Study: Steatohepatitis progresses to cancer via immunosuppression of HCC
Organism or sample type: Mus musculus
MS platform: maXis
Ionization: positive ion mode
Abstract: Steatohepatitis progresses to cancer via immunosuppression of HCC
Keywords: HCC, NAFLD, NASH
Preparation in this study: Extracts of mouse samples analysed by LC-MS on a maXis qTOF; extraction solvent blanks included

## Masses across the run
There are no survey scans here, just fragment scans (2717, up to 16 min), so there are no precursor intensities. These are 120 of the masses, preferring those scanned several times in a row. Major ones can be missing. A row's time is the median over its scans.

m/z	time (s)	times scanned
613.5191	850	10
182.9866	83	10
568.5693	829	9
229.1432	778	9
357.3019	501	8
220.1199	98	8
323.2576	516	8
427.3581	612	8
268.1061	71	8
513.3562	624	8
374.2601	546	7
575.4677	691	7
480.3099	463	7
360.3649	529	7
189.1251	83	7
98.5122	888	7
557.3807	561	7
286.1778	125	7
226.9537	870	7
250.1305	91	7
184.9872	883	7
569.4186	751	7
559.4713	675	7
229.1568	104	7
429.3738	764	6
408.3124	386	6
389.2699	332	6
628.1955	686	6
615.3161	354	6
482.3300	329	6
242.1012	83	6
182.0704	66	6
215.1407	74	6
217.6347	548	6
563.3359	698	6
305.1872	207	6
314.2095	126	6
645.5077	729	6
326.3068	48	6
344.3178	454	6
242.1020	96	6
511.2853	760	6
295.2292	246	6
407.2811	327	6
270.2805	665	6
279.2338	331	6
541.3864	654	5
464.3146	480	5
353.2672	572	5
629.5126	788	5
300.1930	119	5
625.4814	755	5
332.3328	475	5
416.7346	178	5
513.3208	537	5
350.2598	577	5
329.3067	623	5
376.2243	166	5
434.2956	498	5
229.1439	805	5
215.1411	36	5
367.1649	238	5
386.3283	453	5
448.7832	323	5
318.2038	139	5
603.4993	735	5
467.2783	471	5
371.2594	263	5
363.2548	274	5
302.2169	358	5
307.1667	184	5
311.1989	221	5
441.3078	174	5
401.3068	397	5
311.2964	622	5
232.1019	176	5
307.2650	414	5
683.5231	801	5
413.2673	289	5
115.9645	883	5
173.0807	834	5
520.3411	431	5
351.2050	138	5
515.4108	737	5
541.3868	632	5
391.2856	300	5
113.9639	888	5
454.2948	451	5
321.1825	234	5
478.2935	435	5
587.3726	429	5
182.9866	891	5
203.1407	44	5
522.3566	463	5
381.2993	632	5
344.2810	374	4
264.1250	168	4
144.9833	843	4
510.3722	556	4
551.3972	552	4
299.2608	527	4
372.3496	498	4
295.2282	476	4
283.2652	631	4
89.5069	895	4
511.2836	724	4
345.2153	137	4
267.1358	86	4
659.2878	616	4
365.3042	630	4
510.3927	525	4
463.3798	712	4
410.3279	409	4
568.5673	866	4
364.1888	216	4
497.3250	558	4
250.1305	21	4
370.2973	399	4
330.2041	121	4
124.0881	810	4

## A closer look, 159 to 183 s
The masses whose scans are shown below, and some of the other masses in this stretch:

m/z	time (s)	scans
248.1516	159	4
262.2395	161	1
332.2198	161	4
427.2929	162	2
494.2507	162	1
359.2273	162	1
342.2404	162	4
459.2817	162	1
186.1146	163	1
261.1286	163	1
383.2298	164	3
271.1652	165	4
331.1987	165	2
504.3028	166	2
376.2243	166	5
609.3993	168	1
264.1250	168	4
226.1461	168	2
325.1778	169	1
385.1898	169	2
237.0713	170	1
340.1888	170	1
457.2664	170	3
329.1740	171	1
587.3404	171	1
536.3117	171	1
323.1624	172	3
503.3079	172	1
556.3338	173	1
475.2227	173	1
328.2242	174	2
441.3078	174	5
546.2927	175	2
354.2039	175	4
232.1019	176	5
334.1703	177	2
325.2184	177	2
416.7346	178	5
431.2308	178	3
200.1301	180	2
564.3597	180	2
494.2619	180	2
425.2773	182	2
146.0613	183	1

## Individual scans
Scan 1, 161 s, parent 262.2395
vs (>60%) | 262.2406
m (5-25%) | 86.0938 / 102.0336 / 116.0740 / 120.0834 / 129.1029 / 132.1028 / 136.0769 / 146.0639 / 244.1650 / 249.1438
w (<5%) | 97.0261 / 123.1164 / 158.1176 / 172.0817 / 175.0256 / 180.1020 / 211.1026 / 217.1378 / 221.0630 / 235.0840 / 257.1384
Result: Best ion formula, uncertain: C14H32NO3+. This scan alone may not settle the call.

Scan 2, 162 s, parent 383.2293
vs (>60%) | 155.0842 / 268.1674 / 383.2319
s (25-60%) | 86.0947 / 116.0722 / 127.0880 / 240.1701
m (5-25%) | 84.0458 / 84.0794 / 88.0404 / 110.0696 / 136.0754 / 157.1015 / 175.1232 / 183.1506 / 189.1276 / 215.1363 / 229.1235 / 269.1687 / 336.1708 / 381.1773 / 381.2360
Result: Likely formula C18H30N4O5 ([M+H]+, ion C18H31N4O5+). This scan alone may not settle the call. (p = 0.74).
Peaks:
  84.0458 C4H6NO+
  88.0404 C3H6NO2+
  116.0722 C5H10NO2+
  127.0880 C6H11N2O+
  136.0754 C8H10NO+
  157.1015 C12H13+
  175.1232 C11H15N2+
  183.1506 C10H19N2O+
  189.1276 C13H17O+ loss of C5H14N4O4
  229.1235 C15H17O2+
  240.1701 C12H22N3O2+ loss of C6H9NO3
  268.1674 C13H22N3O3+ loss of C5H9NO2
  383.2319 C18H31N4O5+ (precursor)
Possible structures for C18H30N4O5 [M+H]+ (probability):
  CCC(C)C(NC(=O)C1CCCN1C(=O)CN)C(=O)N1CCCC1C(=O)O (10%)
  none of these (90%)

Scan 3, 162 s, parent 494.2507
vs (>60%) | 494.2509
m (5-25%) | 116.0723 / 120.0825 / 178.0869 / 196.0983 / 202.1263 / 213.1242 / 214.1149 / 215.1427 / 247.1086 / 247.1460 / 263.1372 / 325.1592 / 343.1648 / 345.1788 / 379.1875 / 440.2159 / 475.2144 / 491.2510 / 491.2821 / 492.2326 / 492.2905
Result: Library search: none. No confident formula. Small ions: 120.0825 C8H10N+, 116.0723 C5H10NO2+.

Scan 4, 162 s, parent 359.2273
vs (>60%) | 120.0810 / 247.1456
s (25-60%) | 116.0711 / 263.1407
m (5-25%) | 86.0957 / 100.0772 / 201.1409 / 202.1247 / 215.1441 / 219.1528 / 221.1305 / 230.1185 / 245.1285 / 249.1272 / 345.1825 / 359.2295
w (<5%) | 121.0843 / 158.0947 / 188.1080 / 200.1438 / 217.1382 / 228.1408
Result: Best ion formula, uncertain: C16H31N4O5+. (p = 0.59).
Peaks:
  86.0957 C5H12N+
  100.0772 C5H10NO+
  116.0711 C5H10NO2+
  120.0810 C8H10N+
  188.1080 C12H14NO+
  201.1409 C13H17N2+
  202.1247 C13H16NO+
  228.1408 C15H18NO+
  230.1185 C14H16NO2+
  245.1285 C14H17N2O2+
  247.1456 C14H19N2O2+
  263.1407 C14H19N2O3+
  359.2295 C16H31N4O5+ (precursor)

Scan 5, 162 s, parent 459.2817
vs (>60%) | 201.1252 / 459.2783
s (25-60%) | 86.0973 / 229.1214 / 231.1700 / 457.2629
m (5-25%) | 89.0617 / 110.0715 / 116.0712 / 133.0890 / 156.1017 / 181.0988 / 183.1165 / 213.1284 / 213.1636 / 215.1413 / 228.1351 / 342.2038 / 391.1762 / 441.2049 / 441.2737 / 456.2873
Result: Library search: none. No confident formula. Losses from the precursor: H2O to 441.2737. Small ions: 116.0712 C5H10NO2+, 86.0973 C5H12N+.

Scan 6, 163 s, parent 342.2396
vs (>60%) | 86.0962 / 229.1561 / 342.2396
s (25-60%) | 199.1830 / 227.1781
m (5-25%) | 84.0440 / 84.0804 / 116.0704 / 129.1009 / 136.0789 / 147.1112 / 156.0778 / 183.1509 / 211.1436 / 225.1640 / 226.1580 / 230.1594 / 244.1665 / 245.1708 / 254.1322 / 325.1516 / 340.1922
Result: Likely formula C17H31N3O4 ([M+H]+, ion C17H32N3O4+). (p = 0.95).
Peaks:
  84.0440 C4H6NO+
  84.0804 C5H10N+
  86.0962 C5H12N+
  116.0704 C5H10NO2+
  156.0778 C6H10N3O2+ loss of C11H22O2
  183.1509 C10H19N2O+ loss of C7H13NO3
  199.1830 C11H23N2O+ loss of C6H9NO3
  211.1436 C11H19N2O2+ loss of C6H13NO2
  227.1781 C12H23N2O2+ loss of C5H9NO2
  229.1561 C11H21N2O3+ loss of C6H11NO
  244.1665 C11H22N3O3+ loss of C6H10O
  342.2396 C17H32N3O4+ (precursor)

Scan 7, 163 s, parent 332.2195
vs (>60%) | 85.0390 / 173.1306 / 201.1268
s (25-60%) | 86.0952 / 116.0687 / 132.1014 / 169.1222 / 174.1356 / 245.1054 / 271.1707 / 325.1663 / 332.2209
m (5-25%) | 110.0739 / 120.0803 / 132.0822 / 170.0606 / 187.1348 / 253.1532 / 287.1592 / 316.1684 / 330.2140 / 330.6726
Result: Likely formula C15H29N3O5 ([M+H]+, ion C15H30N3O5+). This scan alone may not settle the call. (p = 0.93).
Peaks:
  85.0390 C3H5N2O+
  120.0803 C8H10N+
  132.0822 C9H10N+
  132.1014 C6H14NO2+
  169.1222 C10H17O2+ loss of C5H13N3O3
  170.0606 C11H8NO+
  173.1306 C8H17N2O2+ loss of C7H13NO3
  187.1348 C10H19O3+ loss of C5H11N3O2
  287.1592 C13H23N2O5+ loss of C2H7N
  332.2209 C15H30N3O5+ (precursor)
Possible structures for C15H29N3O5 [M+H]+ (probability):
  Ile-Ser-Ile, CCC(C)C(N)C(=O)NC(CO)C(=O)NC(C(=O)O)C(C)CC (10%)
  Leu-Ser-Leu, CC(C)CC(N)C(=O)NC(CO)C(=O)NC(CC(C)C)C(=O)O (5%)
  Ile-Ser-Leu, CCC(C)C(N)C(=O)NC(CO)C(=O)NC(CC(C)C)C(=O)O (4%)
  Leu-Ser-Ile, CCC(C)C(NC(=O)C(CO)NC(=O)C(N)CC(C)C)C(=O)O (4%)
  none of these (77%)

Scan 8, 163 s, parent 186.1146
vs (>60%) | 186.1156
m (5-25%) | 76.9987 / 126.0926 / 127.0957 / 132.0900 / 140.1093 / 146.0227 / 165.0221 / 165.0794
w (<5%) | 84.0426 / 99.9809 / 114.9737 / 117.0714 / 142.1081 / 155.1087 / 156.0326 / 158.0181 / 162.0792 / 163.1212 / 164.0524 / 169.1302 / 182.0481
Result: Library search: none. No confident formula. Losses from the precursor: CH2O2 to 140.1093, C2H4O2 to 126.0926. Small ions: 155.1087 C9H15O2+, 140.1093 C8H14NO+.

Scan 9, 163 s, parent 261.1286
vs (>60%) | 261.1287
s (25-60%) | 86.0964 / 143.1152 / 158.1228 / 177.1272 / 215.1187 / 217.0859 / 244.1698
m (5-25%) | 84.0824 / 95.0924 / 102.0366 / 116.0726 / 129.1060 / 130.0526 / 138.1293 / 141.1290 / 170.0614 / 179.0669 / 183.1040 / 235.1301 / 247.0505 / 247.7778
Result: Best ion formula, uncertain: C11H21N2O3S+. This scan alone may not settle the call. Some main peaks are unassigned, so the spectrum may be mixed.

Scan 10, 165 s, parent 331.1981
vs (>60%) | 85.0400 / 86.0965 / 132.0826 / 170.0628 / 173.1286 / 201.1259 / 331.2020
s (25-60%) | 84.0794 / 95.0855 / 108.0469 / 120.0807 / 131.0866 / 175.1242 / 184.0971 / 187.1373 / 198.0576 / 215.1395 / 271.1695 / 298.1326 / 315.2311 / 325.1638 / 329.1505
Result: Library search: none. No confident formula. Small ions: 132.0826 C9H10N+, 131.0866 C10H11+, 86.0965 C5H12N+, 85.0400 C3H5N2O+.

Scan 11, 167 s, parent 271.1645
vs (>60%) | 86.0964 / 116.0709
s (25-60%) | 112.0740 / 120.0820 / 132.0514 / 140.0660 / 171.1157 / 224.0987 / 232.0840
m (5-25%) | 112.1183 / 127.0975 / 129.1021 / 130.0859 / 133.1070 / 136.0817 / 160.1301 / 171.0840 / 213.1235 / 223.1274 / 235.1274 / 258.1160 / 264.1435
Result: Best ion formula, uncertain: C13H23N2O4+. This scan alone may not settle the call.

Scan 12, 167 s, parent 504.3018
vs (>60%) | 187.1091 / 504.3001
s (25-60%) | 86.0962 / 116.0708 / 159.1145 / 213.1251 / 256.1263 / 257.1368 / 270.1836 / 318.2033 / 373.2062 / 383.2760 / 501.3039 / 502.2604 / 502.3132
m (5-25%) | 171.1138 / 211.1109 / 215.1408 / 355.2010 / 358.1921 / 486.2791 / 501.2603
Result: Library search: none. No confident formula. Small ions: 116.0708 C5H10NO2+, 86.0962 C5H12N+.

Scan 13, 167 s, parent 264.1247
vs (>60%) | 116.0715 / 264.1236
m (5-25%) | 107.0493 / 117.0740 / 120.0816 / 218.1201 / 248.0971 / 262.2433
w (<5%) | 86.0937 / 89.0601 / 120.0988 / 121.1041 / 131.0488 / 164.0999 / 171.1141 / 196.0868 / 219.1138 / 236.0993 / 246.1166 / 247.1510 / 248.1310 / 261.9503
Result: Likely formula C14H17NO4 ([M+H]+, ion C14H18NO4+). (p = 0.86).
Peaks:
  107.0493 C7H7O+ loss of C7H11NO3
  116.0715 C5H10NO2+ loss of C9H8O2
  120.0816 C8H10N+ loss of C6H8O4
  131.0488 C9H7O+ loss of C5H11NO3
  218.1201 C13H16NO2+ loss of CH2O2
  264.1236 C14H18NO4+ (precursor)

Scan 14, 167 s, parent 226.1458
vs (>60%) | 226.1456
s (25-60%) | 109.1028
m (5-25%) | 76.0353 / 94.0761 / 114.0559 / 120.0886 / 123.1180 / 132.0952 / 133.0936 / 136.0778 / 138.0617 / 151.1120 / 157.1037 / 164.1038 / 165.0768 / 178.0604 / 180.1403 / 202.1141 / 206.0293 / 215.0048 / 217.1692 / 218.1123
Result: Best ion formula, uncertain: C12H20NO3+.

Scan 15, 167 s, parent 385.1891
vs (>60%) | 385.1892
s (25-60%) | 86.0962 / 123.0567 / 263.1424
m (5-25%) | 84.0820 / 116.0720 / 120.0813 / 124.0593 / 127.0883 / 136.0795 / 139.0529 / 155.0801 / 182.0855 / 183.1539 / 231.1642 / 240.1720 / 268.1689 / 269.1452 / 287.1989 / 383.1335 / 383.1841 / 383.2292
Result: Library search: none. No confident formula. Small ions: 127.0883 C6H11N2O+, 120.0813 C8H10N+, 116.0720 C5H10NO2+, 86.0962 C5H12N+, 84.0820 C5H10N+.

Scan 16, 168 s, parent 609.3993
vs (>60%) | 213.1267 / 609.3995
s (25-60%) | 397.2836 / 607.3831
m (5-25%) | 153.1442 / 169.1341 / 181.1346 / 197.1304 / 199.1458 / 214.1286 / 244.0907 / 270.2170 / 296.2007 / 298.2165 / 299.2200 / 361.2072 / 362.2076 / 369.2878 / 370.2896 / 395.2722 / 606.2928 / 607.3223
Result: Likely formula C30H52N6O7 ([M+H]+, ion C30H53N6O7+). (p = 0.78).
Peaks:
  169.1341 C9H17N2O+
  181.1346 C10H17N2O+
  197.1304 C10H17N2O2+
  199.1458 C10H19N2O2+
  299.2200 C13H27N6O2+
  361.2072 C15H29N4O6+
  369.2878 C19H37N4O3+
  609.3995 C30H53N6O7+ (precursor)

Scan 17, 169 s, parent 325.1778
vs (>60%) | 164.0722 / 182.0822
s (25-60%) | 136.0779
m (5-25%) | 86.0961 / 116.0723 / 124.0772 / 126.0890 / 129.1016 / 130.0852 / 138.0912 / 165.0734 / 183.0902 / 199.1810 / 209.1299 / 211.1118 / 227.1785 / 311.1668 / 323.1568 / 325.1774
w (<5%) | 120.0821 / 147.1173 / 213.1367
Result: Best ion formula, uncertain: C16H25N2O5+. Another ion of the same compound would help confirm this. (p = 0.75).
Peaks:
  86.0961 C5H12N+
  116.0723 C5H10NO2+
  120.0821 C8H10N+
  124.0772 C7H10NO+
  129.1016 C6H13N2O+ loss of C10H12O4
  136.0779 C8H10NO+ loss of C8H15NO4
  138.0912 C8H12NO+ loss of C8H13NO4
  147.1173 C11H15+ loss of C5H10N2O5
  164.0722 C9H10NO2+ loss of C7H15NO3
  182.0822 C9H12NO3+ loss of C7H13NO2
  209.1299 C11H17N2O2+ loss of C5H8O3
  211.1118 C15H15O+
  227.1785 C12H23N2O2+ loss of C4H2O3
  325.1774 C16H25N2O5+ (precursor)

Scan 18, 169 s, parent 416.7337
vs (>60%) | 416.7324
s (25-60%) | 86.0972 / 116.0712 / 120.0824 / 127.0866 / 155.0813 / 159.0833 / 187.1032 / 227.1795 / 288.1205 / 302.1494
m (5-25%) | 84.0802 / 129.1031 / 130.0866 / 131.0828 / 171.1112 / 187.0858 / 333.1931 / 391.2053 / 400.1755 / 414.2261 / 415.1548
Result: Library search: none. No confident formula. Small ions: 120.0824 C8H10N+, 116.0712 C5H10NO2+, 86.0972 C5H12N+, 84.0802 C5H10N+.

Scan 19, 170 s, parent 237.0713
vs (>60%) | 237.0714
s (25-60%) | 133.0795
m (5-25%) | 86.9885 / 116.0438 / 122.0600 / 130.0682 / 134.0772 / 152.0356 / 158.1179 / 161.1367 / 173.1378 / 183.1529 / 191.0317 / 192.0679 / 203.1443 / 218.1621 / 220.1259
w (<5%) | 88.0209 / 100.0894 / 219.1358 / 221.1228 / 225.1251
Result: Best ion formula, uncertain: C11H13N2O2S+. This scan alone may not settle the call.

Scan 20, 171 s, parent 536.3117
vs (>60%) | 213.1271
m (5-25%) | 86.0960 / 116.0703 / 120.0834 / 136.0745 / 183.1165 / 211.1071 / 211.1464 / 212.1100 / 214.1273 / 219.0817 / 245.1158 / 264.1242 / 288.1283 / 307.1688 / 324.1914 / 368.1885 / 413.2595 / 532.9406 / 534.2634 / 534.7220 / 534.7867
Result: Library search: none. No confident formula. Small ions: 116.0703 C5H10NO2+, 86.0960 C5H12N+.

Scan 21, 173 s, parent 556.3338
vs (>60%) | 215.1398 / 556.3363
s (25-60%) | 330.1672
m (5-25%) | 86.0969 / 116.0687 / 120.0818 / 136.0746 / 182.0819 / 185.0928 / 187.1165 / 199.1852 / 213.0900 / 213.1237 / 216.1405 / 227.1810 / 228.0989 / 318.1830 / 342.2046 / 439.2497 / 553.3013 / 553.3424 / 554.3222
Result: Likely formula C26H45N5O8 ([M+H]+, ion C26H46N5O8+). (p = 0.95).
Peaks:
  86.0969 C5H12N+
  120.0818 C8H10N+
  182.0819 C9H12NO3+
  185.0928 C8H13N2O3+
  213.0900 C9H13N2O4+
  213.1237 C10H17N2O3+
  215.1398 C10H19N2O3+
  227.1810 C17H23+
  228.0989 C9H14N3O4+
  318.1830 C17H24N3O3+
  330.1672 C14H24N3O6+
  342.2046 C16H28N3O5+
  556.3363 C26H46N5O8+ (precursor)
Possible structures for C26H45N5O8 [M+H]+ (probability):
  CCC(C)C(N)C(=O)NC(C(=O)NC(CC(=O)O)C(=O)N1CCCC1C(=O)NC(C(=O)O)C(C)C)C(C)CC (in silico) (7%)
  CCC(C)C(NC(=O)C(N)CC(C)C)C(=O)NC(CC(=O)O)C(=O)N1CCCC1C(=O)NC(C(=O)O)C(C)C (in silico) (4%)
  CC(C)CC(N)C(=O)NC(CC(C)C)C(=O)NC(CC(=O)O)C(=O)N1CCCC1C(=O)NC(C(=O)O)C(C)C (in silico) (3%)
  none of these (86%)

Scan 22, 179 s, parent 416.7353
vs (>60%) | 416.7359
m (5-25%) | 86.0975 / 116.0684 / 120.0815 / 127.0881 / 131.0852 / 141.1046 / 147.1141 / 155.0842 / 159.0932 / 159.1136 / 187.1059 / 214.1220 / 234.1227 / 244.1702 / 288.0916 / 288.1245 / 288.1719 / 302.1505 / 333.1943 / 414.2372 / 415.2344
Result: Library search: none. No confident formula. Small ions: 120.0815 C8H10N+, 86.0975 C5H12N+.

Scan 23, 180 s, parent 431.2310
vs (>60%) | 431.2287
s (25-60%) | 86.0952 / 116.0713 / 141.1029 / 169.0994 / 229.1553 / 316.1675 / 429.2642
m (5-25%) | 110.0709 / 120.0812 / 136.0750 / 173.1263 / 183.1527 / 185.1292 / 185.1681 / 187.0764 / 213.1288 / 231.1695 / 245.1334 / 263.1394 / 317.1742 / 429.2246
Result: Best ion formula, uncertain: C22H31N4O5+. This scan alone may not settle the call. (p = 0.87).
Peaks:
  110.0709 C5H8N3+
  116.0713 C5H10NO2+
  120.0812 C8H10N+
  141.1029 C7H13N2O+
  169.0994 C8H13N2O2+
  185.1292 C9H17N2O2+
  187.0764 C12H11O2+
  213.1288 C15H17O+
  229.1553 C11H21N2O3+
  231.1695 C11H23N2O3+
  245.1334 C19H17+
  263.1394 C14H19N2O3+ loss of C8H12N2O2
  316.1675 C17H22N3O3+ loss of C5H9NO2
  317.1742 C19H25O4+ loss of C3H6N4O
  431.2287 C22H31N4O5+ (precursor)

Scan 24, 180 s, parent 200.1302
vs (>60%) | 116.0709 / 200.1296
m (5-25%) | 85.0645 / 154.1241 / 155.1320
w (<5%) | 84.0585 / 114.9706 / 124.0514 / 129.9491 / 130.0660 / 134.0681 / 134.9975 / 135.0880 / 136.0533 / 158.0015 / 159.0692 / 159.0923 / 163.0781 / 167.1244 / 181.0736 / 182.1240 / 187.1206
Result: Likely formula C10H17NO3 ([M+H]+, ion C10H18NO3+). (p = 0.93).
Peaks:
  85.0645 C5H9O+ loss of C5H9NO2
  116.0709 C5H10NO2+ loss of C5H8O
  130.0660 C9H8N+
  154.1241 C9H16NO+ loss of CH2O2
  200.1296 C10H18NO3+ (precursor)
Possible structures for C10H17NO3 [M+H]+ (probability):
  1-(2-methylbutanoyl)pyrrolidine-2-carboxylic acid, CCC(C)C(=O)N1CCCC1C(=O)O (14%)
  1-(3-methylbutanoyl)pyrrolidine-2-carboxylic acid, CC(C)CC(=O)N1CCCC1C(=O)O (14%)
  1-(2,2-dimethylpropanoyl)pyrrolidine-2-carboxylic acid, CC(C)(C)C(=O)N1CCCC1C(=O)O (4%)
  1-pentanoylpyrrolidine-2-carboxylic acid, CCCCC(=O)N1CCCC1C(=O)O (in silico) (3%)
  none of these (65%)

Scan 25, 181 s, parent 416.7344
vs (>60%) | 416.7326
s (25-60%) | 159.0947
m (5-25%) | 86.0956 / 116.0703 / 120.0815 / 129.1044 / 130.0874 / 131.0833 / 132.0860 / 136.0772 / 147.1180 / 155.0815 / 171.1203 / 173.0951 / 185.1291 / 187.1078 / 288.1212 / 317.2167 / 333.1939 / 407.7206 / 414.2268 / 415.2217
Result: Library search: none. No confident formula. Small ions: 147.1180 C11H15+, 129.1044 C6H13N2O+, 120.0815 C8H10N+, 116.0703 C5H10NO2+, 86.0956 C5H12N+.

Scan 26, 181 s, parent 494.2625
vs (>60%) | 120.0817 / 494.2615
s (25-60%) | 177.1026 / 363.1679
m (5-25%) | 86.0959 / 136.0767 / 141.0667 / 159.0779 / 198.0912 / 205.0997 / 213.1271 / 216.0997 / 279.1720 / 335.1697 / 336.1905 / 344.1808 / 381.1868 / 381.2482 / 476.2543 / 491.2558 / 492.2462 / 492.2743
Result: Likely formula C23H35N5O7 ([M+H]+, ion C23H36N5O7+). (p = 0.89).
Peaks:
  86.0959 C5H12N+
  120.0817 C8H10N+
  136.0767 C8H10NO+
  141.0667 C6H9N2O2+
  159.0779 C6H11N2O3+
  177.1026 C10H13N2O+
  205.0997 C11H13N2O2+
  216.0997 C8H14N3O4+
  279.1720 C15H23N2O3+
  336.1905 C12H26N5O6+ loss of C11H10O
  363.1679 C17H23N4O5+ loss of C6H13NO2
  476.2543 C23H34N5O6+ loss of H2O
  494.2615 C23H36N5O7+ (precursor)

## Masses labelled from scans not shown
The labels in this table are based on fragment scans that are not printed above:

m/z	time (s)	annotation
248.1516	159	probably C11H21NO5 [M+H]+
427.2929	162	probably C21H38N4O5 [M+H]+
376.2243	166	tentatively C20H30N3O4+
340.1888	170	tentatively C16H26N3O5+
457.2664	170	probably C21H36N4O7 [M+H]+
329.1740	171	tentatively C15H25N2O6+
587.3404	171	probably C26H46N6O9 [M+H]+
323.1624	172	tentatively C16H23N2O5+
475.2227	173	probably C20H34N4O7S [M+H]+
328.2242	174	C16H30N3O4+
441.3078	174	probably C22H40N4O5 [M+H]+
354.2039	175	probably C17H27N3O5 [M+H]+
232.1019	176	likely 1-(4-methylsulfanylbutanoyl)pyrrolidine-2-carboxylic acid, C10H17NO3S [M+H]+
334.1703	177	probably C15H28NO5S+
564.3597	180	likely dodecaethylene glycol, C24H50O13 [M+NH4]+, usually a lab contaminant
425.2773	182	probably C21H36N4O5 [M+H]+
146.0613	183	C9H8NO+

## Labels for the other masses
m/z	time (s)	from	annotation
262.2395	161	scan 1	tentatively C14H32NO3+
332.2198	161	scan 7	probably C15H29N3O5 [M+H]+
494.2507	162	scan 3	not assigned
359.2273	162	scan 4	tentatively C16H31N4O5+
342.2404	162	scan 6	probably C17H31N3O4 [M+H]+
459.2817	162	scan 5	not assigned
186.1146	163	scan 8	not assigned
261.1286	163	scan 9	tentatively C11H21N2O3S+ (the spectrum may be mixed)
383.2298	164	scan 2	probably C18H30N4O5 [M+H]+
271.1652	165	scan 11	tentatively C13H23N2O4+
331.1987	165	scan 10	not assigned
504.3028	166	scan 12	not assigned
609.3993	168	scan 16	probably C30H52N6O7 [M+H]+
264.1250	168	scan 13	probably C14H17NO4 [M+H]+
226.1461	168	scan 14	tentatively C12H20NO3+
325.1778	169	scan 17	tentatively C16H25N2O5+
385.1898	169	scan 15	not assigned
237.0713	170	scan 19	tentatively C11H13N2O2S+
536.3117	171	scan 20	not assigned
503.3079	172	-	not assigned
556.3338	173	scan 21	probably C26H45N5O8 [M+H]+
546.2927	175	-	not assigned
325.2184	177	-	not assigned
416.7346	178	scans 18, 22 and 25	not assigned
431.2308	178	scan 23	tentatively C22H31N4O5+
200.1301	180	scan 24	probably C10H17NO3 [M+H]+
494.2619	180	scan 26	probably C23H35N5O7 [M+H]+